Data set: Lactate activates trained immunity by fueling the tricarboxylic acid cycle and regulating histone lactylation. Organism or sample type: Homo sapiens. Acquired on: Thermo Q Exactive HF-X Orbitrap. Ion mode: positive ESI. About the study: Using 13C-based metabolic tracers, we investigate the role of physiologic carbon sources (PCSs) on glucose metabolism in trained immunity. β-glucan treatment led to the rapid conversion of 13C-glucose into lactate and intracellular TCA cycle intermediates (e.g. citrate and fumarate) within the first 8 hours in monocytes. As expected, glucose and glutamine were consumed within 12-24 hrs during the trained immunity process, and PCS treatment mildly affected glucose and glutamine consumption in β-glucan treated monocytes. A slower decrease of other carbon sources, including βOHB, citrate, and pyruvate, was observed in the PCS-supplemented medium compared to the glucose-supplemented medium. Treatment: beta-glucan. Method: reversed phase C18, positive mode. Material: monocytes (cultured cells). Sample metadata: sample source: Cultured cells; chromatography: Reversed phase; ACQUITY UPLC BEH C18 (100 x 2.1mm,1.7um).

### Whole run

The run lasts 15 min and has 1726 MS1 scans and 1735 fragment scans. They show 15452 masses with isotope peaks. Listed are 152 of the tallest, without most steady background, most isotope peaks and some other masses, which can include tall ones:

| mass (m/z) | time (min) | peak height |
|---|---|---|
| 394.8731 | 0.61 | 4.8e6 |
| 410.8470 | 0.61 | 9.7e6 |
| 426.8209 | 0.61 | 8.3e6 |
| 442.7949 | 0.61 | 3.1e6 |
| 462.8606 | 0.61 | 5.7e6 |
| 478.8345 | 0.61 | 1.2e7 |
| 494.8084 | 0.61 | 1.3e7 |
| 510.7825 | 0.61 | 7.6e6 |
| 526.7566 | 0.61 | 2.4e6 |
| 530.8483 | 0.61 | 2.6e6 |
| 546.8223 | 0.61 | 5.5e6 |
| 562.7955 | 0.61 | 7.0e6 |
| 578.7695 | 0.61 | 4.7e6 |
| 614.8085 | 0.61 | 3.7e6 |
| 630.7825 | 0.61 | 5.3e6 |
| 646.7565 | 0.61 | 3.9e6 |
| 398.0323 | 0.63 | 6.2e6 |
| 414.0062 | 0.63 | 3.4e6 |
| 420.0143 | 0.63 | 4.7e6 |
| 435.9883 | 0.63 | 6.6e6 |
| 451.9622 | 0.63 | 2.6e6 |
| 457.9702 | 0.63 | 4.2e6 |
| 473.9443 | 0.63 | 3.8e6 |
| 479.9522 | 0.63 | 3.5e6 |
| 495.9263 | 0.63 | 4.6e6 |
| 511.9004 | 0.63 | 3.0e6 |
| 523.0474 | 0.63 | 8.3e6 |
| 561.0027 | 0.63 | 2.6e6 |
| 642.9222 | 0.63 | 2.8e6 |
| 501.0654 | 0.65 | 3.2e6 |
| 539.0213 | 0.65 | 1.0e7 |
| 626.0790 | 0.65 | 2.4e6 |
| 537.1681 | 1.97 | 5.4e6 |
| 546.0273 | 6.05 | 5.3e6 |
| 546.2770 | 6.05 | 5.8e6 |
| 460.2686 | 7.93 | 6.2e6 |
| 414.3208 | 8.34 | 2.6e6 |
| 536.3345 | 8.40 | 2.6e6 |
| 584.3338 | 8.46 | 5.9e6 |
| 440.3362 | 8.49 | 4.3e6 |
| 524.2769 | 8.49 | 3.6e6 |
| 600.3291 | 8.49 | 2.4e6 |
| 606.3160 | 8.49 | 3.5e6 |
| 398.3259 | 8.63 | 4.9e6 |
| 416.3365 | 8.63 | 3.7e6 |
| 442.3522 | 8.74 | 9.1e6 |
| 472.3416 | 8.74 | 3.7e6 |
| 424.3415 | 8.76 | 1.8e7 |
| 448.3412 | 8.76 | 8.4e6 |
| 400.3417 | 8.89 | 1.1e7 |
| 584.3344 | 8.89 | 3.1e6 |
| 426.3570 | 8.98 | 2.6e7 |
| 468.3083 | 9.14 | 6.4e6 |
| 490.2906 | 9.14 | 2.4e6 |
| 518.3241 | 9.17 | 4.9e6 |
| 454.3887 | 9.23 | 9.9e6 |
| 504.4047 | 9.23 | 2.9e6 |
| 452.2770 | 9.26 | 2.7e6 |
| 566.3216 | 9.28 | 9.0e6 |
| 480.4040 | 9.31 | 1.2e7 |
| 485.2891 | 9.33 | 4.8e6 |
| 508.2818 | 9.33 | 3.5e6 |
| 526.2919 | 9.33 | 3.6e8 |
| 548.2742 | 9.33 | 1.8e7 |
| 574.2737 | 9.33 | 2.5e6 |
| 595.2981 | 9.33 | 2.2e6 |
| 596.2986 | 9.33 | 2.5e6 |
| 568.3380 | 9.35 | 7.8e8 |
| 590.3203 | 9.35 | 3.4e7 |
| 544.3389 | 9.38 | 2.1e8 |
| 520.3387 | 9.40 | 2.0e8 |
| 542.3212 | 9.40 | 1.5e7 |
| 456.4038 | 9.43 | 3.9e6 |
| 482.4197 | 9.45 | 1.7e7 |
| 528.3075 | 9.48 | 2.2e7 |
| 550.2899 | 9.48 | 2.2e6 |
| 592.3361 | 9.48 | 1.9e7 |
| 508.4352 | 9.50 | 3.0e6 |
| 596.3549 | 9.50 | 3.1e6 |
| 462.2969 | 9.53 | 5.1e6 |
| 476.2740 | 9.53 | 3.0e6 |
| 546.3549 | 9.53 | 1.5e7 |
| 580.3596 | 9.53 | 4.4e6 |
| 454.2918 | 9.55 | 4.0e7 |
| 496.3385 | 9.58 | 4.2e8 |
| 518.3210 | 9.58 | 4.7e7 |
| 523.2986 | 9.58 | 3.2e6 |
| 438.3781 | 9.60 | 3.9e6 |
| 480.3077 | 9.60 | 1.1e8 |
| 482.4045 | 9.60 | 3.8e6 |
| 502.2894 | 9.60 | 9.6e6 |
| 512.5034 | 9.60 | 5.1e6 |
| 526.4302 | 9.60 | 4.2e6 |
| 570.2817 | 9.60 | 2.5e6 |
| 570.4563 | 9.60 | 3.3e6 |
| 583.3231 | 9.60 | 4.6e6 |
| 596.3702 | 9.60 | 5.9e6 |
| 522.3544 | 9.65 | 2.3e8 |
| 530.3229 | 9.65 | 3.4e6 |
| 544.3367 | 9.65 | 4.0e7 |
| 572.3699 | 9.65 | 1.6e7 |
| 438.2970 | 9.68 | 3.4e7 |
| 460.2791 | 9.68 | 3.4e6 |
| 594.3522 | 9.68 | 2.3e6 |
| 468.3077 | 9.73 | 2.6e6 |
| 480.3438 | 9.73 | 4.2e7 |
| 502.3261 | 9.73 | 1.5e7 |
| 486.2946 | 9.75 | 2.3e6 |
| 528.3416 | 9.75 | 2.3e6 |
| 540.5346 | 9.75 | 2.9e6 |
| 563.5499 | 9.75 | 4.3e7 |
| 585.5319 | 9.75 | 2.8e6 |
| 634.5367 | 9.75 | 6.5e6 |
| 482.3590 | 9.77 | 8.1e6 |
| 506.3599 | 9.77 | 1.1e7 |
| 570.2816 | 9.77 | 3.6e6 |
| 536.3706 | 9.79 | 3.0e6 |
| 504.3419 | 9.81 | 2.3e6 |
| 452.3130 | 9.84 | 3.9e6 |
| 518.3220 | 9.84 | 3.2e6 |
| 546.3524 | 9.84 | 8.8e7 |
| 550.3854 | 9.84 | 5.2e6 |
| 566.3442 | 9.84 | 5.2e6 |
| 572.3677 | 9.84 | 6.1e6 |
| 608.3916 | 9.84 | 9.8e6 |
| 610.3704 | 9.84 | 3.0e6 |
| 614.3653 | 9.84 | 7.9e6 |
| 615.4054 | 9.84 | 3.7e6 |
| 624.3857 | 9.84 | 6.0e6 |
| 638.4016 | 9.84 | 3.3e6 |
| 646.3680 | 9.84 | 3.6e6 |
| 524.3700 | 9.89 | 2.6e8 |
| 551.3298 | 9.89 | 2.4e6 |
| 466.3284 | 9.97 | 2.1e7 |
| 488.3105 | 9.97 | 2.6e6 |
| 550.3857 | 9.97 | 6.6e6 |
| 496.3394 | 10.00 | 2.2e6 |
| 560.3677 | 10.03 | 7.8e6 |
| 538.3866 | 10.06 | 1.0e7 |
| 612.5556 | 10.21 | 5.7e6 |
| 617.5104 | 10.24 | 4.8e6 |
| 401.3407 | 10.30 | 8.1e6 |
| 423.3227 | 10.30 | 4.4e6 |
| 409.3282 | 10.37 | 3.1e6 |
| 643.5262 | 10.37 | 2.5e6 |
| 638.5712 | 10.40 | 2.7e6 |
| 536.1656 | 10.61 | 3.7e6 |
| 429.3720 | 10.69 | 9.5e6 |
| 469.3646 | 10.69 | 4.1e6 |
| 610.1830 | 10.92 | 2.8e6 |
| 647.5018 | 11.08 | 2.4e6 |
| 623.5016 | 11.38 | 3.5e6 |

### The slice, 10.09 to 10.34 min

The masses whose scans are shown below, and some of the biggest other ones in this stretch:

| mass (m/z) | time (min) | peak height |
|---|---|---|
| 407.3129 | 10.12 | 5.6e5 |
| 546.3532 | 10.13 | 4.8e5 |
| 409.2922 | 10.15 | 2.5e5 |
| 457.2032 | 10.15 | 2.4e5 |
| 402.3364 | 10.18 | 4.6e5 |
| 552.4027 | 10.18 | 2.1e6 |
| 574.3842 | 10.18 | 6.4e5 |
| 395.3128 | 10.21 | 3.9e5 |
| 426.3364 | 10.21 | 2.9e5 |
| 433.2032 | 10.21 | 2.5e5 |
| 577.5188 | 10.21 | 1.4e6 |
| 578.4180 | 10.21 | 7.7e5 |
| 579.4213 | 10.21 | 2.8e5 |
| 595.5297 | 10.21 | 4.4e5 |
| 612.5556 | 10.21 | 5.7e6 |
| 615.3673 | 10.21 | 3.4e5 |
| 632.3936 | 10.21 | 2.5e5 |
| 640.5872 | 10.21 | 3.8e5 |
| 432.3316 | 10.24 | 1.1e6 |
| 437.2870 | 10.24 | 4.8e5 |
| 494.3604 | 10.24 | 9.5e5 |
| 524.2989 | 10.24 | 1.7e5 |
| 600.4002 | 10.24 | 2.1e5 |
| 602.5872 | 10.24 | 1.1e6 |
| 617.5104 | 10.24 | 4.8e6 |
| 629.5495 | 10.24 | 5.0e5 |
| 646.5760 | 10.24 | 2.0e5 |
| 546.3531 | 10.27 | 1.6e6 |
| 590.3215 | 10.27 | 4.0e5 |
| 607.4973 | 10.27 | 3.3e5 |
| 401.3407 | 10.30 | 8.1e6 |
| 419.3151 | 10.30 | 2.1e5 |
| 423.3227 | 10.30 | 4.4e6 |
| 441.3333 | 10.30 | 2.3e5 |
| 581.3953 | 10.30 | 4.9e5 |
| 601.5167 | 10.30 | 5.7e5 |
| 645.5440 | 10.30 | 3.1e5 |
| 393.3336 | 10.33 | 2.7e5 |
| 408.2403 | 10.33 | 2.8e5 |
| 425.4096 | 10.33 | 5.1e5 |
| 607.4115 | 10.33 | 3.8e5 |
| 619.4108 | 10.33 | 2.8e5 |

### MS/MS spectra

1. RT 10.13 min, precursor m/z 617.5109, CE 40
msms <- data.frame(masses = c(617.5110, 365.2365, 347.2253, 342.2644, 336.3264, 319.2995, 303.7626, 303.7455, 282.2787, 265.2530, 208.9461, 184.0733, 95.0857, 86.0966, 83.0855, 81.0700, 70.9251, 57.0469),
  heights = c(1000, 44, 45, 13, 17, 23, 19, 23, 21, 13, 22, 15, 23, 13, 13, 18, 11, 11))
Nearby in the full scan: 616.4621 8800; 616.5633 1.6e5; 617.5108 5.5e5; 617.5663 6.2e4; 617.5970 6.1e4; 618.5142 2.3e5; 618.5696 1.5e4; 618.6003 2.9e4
Low-mass fragments fit 95.0857 C7H11+, 86.0966 C5H12N+, 83.0855 C6H11+, 81.0700 C6H9+.

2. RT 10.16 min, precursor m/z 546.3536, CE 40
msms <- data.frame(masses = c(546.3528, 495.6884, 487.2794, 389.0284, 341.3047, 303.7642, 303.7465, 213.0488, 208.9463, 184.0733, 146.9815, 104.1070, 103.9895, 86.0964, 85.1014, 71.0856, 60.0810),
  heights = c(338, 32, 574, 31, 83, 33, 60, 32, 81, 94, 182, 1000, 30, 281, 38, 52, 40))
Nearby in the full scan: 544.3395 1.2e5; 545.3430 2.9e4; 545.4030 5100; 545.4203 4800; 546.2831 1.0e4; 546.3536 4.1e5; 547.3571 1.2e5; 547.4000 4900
C26H54NNaO7P+; most likely C26H54NO7P as [M+Na]+. No structure assigned. Confidence 0.96. Class: Glycerophospholipids.
Peak assignments: 546.3528 = precursor; 487.2794 = C23H45NaO7P+ (loss of C3H9N); 341.3047 = C21H41O3+; 146.9815 = C2H5NaO4P+; 104.1070 = C5H14NO+; 86.0964 = C5H12N+; 71.0856 = C5H11+; 60.0810 = C3H10N+

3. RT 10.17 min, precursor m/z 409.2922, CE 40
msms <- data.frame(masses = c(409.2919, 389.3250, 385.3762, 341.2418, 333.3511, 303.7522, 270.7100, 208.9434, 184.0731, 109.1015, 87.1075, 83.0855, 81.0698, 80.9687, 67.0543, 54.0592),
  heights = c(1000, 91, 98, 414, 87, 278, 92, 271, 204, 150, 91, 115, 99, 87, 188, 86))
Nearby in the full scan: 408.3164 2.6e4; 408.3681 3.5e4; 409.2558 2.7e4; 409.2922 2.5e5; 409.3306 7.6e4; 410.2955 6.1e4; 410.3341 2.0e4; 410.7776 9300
Low-mass fragments fit 109.1015 C8H13+, 83.0855 C6H11+, 81.0698 C6H9+, 67.0543 C5H7+.

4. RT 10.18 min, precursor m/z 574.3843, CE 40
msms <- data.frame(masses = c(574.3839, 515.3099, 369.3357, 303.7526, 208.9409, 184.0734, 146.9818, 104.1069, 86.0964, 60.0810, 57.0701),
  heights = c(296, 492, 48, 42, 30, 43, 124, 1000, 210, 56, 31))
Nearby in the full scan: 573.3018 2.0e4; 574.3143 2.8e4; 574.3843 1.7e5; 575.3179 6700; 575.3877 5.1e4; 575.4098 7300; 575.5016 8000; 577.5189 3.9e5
C28H58NNaO7P+; most likely C28H58NO7P as [M+Na]+. No structure assigned. Confidence 0.99.
Peak assignments: 574.3839 = precursor; 515.3099 = C25H49NaO7P+ (loss of C3H9N); 369.3357 = C23H45O3+; 146.9818 = C2H5NaO4P+; 104.1069 = C5H14NO+; 86.0964 = C5H12N+; 60.0810 = C3H10N+

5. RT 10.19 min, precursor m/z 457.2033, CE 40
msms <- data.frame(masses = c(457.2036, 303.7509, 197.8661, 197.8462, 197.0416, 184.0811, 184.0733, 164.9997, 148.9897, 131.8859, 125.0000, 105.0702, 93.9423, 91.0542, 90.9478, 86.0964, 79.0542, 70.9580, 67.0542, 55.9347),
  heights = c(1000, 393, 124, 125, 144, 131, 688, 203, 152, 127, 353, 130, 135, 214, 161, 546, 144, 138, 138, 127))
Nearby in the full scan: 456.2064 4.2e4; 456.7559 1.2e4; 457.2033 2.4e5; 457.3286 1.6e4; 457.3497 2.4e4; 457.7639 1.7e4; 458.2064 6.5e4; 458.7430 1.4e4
Low-mass fragments fit 105.0702 C8H9+, 91.0542 C7H7+, 86.0964 C5H12N+, 79.0542 C6H7+, 67.0542 C5H7+.

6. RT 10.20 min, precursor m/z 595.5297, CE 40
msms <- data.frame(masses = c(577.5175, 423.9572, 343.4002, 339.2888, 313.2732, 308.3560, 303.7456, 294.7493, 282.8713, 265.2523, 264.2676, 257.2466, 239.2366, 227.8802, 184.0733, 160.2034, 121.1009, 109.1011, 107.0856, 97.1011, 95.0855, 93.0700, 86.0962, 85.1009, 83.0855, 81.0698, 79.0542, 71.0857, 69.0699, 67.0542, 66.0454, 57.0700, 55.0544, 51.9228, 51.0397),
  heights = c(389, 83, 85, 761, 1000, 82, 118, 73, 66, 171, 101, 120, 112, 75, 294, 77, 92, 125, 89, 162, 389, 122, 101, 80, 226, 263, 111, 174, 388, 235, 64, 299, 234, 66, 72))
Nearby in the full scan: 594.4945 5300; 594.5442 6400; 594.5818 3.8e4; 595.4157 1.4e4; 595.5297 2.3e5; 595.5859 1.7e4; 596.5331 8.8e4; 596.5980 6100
C37H71O5+ fits the precursor's mass; [M+H]+ of C37H70O5. Structure not assigned.
Peak assignments: 577.5175 = C37H69O4+ (loss of H2O); 339.2888 = C21H39O3+; 313.2732 = C19H37O3+; 265.2523 = C18H33O+; 257.2466 = C16H33O2+; 239.2366 = C16H31O+; 121.1009 = C9H13+; 109.1011 = C8H13+; 107.0856 = C8H11+; 97.1011 = C7H13+; 95.0855 = C7H11+; 93.0700 = C7H9+; 85.1009 = C6H13+; 83.0855 = C6H11+; 81.0698 = C6H9+; 79.0542 = C6H7+; 71.0857 = C5H11+; 69.0699 = C5H9+; 67.0542 = C5H7+; 57.0700 = C4H9+; 55.0544 = C4H7+

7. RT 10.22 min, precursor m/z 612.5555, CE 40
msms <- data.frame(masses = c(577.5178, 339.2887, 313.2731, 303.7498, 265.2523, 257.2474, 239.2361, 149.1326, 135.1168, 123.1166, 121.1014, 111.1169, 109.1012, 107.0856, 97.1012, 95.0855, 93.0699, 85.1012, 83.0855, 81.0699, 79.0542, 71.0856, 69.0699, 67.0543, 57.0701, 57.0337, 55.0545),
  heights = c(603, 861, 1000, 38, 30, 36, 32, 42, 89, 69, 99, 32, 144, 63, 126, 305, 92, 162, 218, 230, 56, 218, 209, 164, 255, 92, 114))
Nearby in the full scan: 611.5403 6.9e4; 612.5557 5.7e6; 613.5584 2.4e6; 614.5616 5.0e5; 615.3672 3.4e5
Comes out with scan 6, and together they fit one molecule, C37H70O5, as [M+H]+ there and [M+NH4]+ here. [M+NH4]+ of DG 16:0_18:1, C37H70O5 (rule-based lipid annotation). Chain lengths come from the fragments; sn-positions and double-bond positions are open.
Peak assignments: 577.5178 = C37H69O4+ (loss of H2O + NH3); 339.2887 = C21H39O3+; 313.2731 = C19H37O3+; 149.1326 = C11H17+; 135.1168 = C10H15+; 123.1166 = C9H15+; 121.1014 = C9H13+; 109.1012 = C8H13+; 107.0856 = C8H11+; 97.1012 = C7H13+; 95.0855 = C7H11+; 93.0699 = C7H9+; 85.1012 = C6H13+; 83.0855 = C6H11+; 81.0699 = C6H9+; 79.0542 = C6H7+; 71.0856 = C5H11+; 69.0699 = C5H9+; 67.0543 = C5H7+; 57.0701 = C4H9+; 57.0337 = C3H5O+; 55.0545 = C4H7+

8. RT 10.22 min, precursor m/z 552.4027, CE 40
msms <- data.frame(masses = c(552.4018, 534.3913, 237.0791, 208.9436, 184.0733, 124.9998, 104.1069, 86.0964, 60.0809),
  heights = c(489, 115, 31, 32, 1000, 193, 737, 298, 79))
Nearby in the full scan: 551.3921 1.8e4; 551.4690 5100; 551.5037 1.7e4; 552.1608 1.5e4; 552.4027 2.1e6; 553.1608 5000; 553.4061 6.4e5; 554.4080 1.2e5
Comes out with scan 4, and together they fit one molecule, C28H58NO7P, as [M+Na]+ there and [M+H]+ here. Lipid: LPC 20:0 (C28H58NO7P, [M+H]+). Branching and the place of the chain on the backbone are not determined.
Peak assignments: 552.4018 = precursor; 534.3913 = C28H57NO6P+ (loss of H2O); 124.9998 = C2H6O4P+; 104.1069 = C5H14NO+; 86.0964 = C5H12N+; 60.0809 = C3H10N+

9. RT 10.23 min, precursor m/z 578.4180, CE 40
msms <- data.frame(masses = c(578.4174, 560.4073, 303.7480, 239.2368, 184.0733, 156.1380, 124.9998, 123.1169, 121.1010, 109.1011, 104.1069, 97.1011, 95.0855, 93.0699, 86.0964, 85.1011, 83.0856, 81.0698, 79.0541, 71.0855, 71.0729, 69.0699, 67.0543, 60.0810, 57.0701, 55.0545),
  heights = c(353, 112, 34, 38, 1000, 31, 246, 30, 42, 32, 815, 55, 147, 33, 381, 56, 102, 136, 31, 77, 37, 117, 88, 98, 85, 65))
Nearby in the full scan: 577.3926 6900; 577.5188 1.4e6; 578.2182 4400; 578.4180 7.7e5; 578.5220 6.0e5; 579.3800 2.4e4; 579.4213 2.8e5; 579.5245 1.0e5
LPC 22:1, C30H60NO7P, [M+H]+; lysophosphatidylcholine by its class-specific fragments.
Peak assignments: 578.4174 = precursor; 560.4073 = C30H59NO6P+ (loss of H2O); 124.9998 = C2H6O4P+; 121.1010 = C9H13+; 104.1069 = C5H14NO+; 97.1011 = C7H13+; 95.0855 = C7H11+; 86.0964 = C5H12N+; 85.1011 = C6H13+; 83.0856 = C6H11+; 81.0698 = C6H9+; 71.0855 = C5H11+; 69.0699 = C5H9+; 67.0543 = C5H7+; 60.0810 = C3H10N+; 57.0701 = C4H9+; 55.0545 = C4H7+

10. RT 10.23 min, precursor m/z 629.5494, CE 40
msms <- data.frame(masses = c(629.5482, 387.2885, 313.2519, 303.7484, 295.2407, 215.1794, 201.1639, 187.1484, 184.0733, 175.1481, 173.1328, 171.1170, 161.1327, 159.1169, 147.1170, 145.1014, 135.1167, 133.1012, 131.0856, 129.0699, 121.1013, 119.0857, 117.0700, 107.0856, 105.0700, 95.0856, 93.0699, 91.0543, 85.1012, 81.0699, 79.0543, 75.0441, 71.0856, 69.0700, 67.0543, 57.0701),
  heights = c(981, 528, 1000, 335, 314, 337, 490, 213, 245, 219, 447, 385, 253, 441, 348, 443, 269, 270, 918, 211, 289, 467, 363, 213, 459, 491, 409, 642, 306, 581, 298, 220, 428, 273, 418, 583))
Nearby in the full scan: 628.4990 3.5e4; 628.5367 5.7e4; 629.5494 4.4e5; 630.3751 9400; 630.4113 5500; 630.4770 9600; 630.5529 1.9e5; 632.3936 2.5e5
Ion formula C41H73O4+; adduct and structure open. Confidence 1.00. Class: Glycerolipids.
Peak assignments: 629.5482 = precursor; 387.2885 = C25H39O3+; 313.2519 = C22H33O+; 295.2407 = C22H31+; 215.1794 = C16H23+; 201.1639 = C15H21+; 187.1484 = C14H19+; 175.1481 = C13H19+; 173.1328 = C13H17+; 171.1170 = C13H15+; 161.1327 = C12H17+; 159.1169 = C12H15+; 147.1170 = C11H15+; 145.1014 = C11H13+; 135.1167 = C10H15+; 133.1012 = C10H13+; 131.0856 = C10H11+; 129.0699 = C10H9+; 121.1013 = C9H13+; 119.0857 = C9H11+; 117.0700 = C9H9+; 107.0856 = C8H11+; 105.0700 = C8H9+; 95.0856 = C7H11+; 93.0699 = C7H9+; 91.0543 = C7H7+; 85.1012 = C6H13+; 81.0699 = C6H9+; 79.0543 = C6H7+; 75.0441 = C3H7O2+; 71.0856 = C5H11+; 69.0700 = C5H9+; 67.0543 = C5H7+; 57.0701 = C4H9+

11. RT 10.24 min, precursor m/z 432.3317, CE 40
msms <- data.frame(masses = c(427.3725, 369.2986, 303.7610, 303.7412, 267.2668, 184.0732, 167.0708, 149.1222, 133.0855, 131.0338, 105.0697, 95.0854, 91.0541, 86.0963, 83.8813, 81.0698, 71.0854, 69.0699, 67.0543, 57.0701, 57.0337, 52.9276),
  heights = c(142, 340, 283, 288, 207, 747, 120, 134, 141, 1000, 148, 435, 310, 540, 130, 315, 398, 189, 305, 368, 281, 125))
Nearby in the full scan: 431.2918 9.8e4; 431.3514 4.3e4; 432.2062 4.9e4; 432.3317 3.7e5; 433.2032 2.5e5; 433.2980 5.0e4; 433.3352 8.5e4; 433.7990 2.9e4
Low-mass fragments fit 167.0708 C9H11O3+, 105.0697 C8H9+, 95.0854 C7H11+, 91.0541 C7H7+, 86.0963 C5H12N+, 81.0698 C6H9+, 71.0854 C5H11+, 69.0699 C5H9+, 67.0543 C5H7+, 57.0701 C4H9+, 57.0337 C3H5O+.

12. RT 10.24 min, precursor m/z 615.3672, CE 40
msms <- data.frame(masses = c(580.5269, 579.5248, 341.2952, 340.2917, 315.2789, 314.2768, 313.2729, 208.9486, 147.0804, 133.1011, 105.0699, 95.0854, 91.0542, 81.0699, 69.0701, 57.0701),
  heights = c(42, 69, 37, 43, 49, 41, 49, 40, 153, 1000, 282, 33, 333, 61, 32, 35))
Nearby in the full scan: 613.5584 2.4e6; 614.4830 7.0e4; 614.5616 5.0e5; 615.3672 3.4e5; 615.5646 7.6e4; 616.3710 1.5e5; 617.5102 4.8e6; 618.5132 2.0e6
Low-mass fragments fit 133.1011 C10H13+, 105.0699 C8H9+, 91.0542 C7H7+, 81.0699 C6H9+.

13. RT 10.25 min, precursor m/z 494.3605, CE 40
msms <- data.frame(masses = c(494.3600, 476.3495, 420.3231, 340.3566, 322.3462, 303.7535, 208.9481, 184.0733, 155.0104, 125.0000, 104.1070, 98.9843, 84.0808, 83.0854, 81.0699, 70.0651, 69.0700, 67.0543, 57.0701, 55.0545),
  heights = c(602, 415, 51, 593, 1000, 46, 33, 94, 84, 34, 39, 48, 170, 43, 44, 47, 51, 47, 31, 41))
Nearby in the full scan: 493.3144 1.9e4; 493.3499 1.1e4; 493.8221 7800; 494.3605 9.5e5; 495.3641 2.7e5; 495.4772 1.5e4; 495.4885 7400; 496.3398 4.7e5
Likely the lipid LPE O-20:1 (C25H52NO6P, [M+H]+). Confidence 0.87.
Peak assignments: 494.3600 = precursor; 476.3495 = C25H51NO5P+ (loss of H2O); 420.3231 = C22H47NO4P+ (loss of C3H6O2); 340.3566 = C22H46NO+; 322.3462 = C22H44N+; 155.0104 = C3H8O5P+; 98.9843 = H4O4P+; 84.0808 = C5H10N+; 83.0854 = C6H11+; 81.0699 = C6H9+; 70.0651 = C4H8N+; 69.0700 = C5H9+; 67.0543 = C5H7+; 55.0545 = C4H7+

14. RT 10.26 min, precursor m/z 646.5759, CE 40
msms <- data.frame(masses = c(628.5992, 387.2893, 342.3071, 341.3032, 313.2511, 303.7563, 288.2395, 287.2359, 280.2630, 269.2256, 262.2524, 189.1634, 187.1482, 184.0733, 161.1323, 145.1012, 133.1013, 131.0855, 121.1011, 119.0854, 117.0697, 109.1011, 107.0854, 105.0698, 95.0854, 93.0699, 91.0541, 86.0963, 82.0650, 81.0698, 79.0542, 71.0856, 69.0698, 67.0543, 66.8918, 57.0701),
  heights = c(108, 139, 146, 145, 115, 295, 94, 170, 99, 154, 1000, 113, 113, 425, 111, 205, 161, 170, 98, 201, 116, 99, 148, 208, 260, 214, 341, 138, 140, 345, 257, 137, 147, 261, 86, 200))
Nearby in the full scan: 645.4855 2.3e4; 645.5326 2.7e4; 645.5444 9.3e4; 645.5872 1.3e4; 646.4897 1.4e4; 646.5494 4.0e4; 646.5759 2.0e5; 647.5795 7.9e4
Low-mass fragments fit 161.1323 C12H17+, 145.1012 C11H13+, 133.1013 C10H13+, 131.0855 C10H11+, 121.1011 C9H13+, 119.0854 C9H11+, 117.0697 C9H9+, 109.1011 C8H13+, 107.0854 C8H11+, 105.0698 C8H9+, 95.0854 C7H11+, 93.0699 C7H9+, 91.0541 C7H7+, 86.0963 C5H12N+, 82.0650 C5H8N+, 81.0698 C6H9+, 79.0542 C6H7+, 71.0856 C5H11+, 69.0698 C5H9+, 67.0543 C5H7+, 57.0701 C4H9+.

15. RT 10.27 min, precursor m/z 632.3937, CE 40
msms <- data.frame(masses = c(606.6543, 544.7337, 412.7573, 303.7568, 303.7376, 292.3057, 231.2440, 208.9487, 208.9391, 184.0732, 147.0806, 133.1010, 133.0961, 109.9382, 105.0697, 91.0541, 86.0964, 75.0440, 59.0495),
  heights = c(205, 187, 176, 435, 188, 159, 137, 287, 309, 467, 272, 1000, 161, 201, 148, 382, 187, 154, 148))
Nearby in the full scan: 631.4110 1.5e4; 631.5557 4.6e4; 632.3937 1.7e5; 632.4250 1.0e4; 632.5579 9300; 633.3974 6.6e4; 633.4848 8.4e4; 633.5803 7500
Low-mass fragments fit 133.1010 C10H13+, 105.0697 C8H9+, 91.0541 C7H7+, 86.0964 C5H12N+, 75.0440 C3H7O2+, 59.0495 C3H7O+.

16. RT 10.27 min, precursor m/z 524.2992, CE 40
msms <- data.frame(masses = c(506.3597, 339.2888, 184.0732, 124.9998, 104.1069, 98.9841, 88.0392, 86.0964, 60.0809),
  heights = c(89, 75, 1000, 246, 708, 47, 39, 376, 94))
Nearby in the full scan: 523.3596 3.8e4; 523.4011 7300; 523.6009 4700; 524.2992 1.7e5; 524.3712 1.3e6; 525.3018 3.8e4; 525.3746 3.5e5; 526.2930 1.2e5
Low-mass fragments fit 104.1069 C5H14NO+, 86.0964 C5H12N+, 60.0809 C3H10N+. Candidate ion formulas, none certain: C24H47NO9P+, score 0.21. The spectrum may be mixed.

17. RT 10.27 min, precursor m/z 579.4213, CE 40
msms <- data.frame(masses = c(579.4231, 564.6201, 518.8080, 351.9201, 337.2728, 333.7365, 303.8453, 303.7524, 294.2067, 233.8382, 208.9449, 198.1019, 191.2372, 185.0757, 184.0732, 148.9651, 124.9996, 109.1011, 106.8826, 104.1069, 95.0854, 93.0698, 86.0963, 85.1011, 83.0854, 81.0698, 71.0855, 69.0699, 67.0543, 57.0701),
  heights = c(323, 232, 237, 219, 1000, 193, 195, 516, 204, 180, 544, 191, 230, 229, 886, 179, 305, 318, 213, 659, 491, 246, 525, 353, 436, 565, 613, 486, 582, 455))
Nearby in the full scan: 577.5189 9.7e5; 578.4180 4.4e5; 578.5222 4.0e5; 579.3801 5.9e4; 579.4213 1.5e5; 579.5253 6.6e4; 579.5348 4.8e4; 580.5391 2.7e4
Likely the lipid LPC 22:1 (C30H60NO7P, [M+H]+). The selected precursor is its M+1 isotope peak. Confidence 0.89. The spectrum may be mixed.

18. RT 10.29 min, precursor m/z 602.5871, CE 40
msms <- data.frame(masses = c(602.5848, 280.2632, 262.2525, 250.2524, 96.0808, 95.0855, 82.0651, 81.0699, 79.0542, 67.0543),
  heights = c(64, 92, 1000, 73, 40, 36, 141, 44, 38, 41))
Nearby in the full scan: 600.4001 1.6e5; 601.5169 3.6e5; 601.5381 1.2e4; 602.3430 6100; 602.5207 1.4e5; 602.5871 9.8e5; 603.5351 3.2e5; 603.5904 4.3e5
Tentatively the lipid Cer 40:2;O2 (C40H77NO3, [M+H-H2O]+). Confidence 0.66.
Peak assignments: 602.5848 = precursor; 280.2632 = C18H34NO+; 262.2525 = C18H32N+; 250.2524 = C17H32N+; 96.0808 = C6H10N+; 82.0651 = C5H8N+; 81.0699 = C6H9+; 67.0543 = C5H7+

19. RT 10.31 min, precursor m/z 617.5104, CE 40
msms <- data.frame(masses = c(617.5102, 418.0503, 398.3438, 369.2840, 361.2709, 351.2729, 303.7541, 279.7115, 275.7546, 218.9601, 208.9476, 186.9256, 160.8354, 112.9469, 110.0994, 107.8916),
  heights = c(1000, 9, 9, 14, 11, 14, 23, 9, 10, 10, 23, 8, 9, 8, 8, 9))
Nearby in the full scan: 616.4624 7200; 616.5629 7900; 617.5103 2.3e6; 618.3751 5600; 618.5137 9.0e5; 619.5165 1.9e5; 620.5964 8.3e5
Comes out with scan 7, and together they fit one molecule, C37H70O5, as [M+NH4]+ there and [M+Na]+ here. That would make the ion C37H70NaO5+.

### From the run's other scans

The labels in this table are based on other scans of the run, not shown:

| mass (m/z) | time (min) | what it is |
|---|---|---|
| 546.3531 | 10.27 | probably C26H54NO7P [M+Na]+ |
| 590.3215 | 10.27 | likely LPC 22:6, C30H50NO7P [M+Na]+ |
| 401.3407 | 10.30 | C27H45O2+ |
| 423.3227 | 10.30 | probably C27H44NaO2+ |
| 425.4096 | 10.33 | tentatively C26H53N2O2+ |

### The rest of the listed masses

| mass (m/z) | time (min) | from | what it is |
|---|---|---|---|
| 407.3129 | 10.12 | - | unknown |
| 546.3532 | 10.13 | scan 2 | probably C26H54NO7P [M+Na]+ |
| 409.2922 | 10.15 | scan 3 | unknown |
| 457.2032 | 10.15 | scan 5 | unknown |
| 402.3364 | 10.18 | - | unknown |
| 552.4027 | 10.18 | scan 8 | LPC 20:0, C28H58NO7P [M+H]+ |
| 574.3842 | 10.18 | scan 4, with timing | probably [M+Na]+ of the molecule that gives 552.4027 (LPC 20:0) |
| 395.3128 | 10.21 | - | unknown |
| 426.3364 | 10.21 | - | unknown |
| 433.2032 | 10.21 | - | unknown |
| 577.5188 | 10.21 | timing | probably [M+H-H2O]+ of the molecule that gives 612.5556 (DG 16:0_18:1) |
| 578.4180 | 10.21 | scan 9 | LPC 22:1, C30H60NO7P [M+H]+ |
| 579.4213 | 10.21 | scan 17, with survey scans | probably an isotope peak of 578.4180 |
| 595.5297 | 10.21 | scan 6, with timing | probably [M+H]+ of the molecule that gives 612.5556 (DG 16:0_18:1) |
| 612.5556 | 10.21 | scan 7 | DG 16:0_18:1, C37H70O5 [M+NH4]+ |
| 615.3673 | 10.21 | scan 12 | unknown |
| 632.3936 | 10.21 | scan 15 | unknown |
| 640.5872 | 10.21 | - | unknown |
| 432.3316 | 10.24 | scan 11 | unknown |
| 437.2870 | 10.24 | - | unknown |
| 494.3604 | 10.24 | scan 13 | likely LPE O-20:1, C25H52NO6P [M+H]+ |
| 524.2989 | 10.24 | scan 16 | unknown |
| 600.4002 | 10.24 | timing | probably [M+Na]+ of the molecule that gives 578.4180 (LPC 22:1) |
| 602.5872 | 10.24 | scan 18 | tentatively Cer 40:2;O2, C40H77NO3 [M+H-H2O]+ |
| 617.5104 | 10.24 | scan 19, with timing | probably [M+Na]+ of the molecule that gives 612.5556 (DG 16:0_18:1) |
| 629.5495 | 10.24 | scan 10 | C41H73O4+ |
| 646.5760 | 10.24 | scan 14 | unknown |
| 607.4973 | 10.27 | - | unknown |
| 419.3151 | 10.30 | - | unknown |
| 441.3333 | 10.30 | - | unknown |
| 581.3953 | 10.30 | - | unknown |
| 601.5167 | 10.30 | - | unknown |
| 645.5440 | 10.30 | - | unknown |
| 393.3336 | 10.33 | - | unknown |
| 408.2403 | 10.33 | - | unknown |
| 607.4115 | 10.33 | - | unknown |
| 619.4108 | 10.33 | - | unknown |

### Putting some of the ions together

- At 10.18 min, 2 masses probably come from one molecule, LPC 20:0 (C28H58NO7P): 552.4027 [M+H]+ and 574.3842 [M+Na]+.
- At 10.21 min, 4 masses probably come from one molecule, DG 16:0_18:1 (C37H70O5): 612.5556 [M+NH4]+, 595.5297 [M+H]+, 617.5104 [M+Na]+ and 577.5188 [M+H-H2O]+.
- At 10.21 min, 2 masses probably come from one molecule, LPC 22:1 (C30H60NO7P): 578.4180 [M+H]+ and 600.4002 [M+Na]+.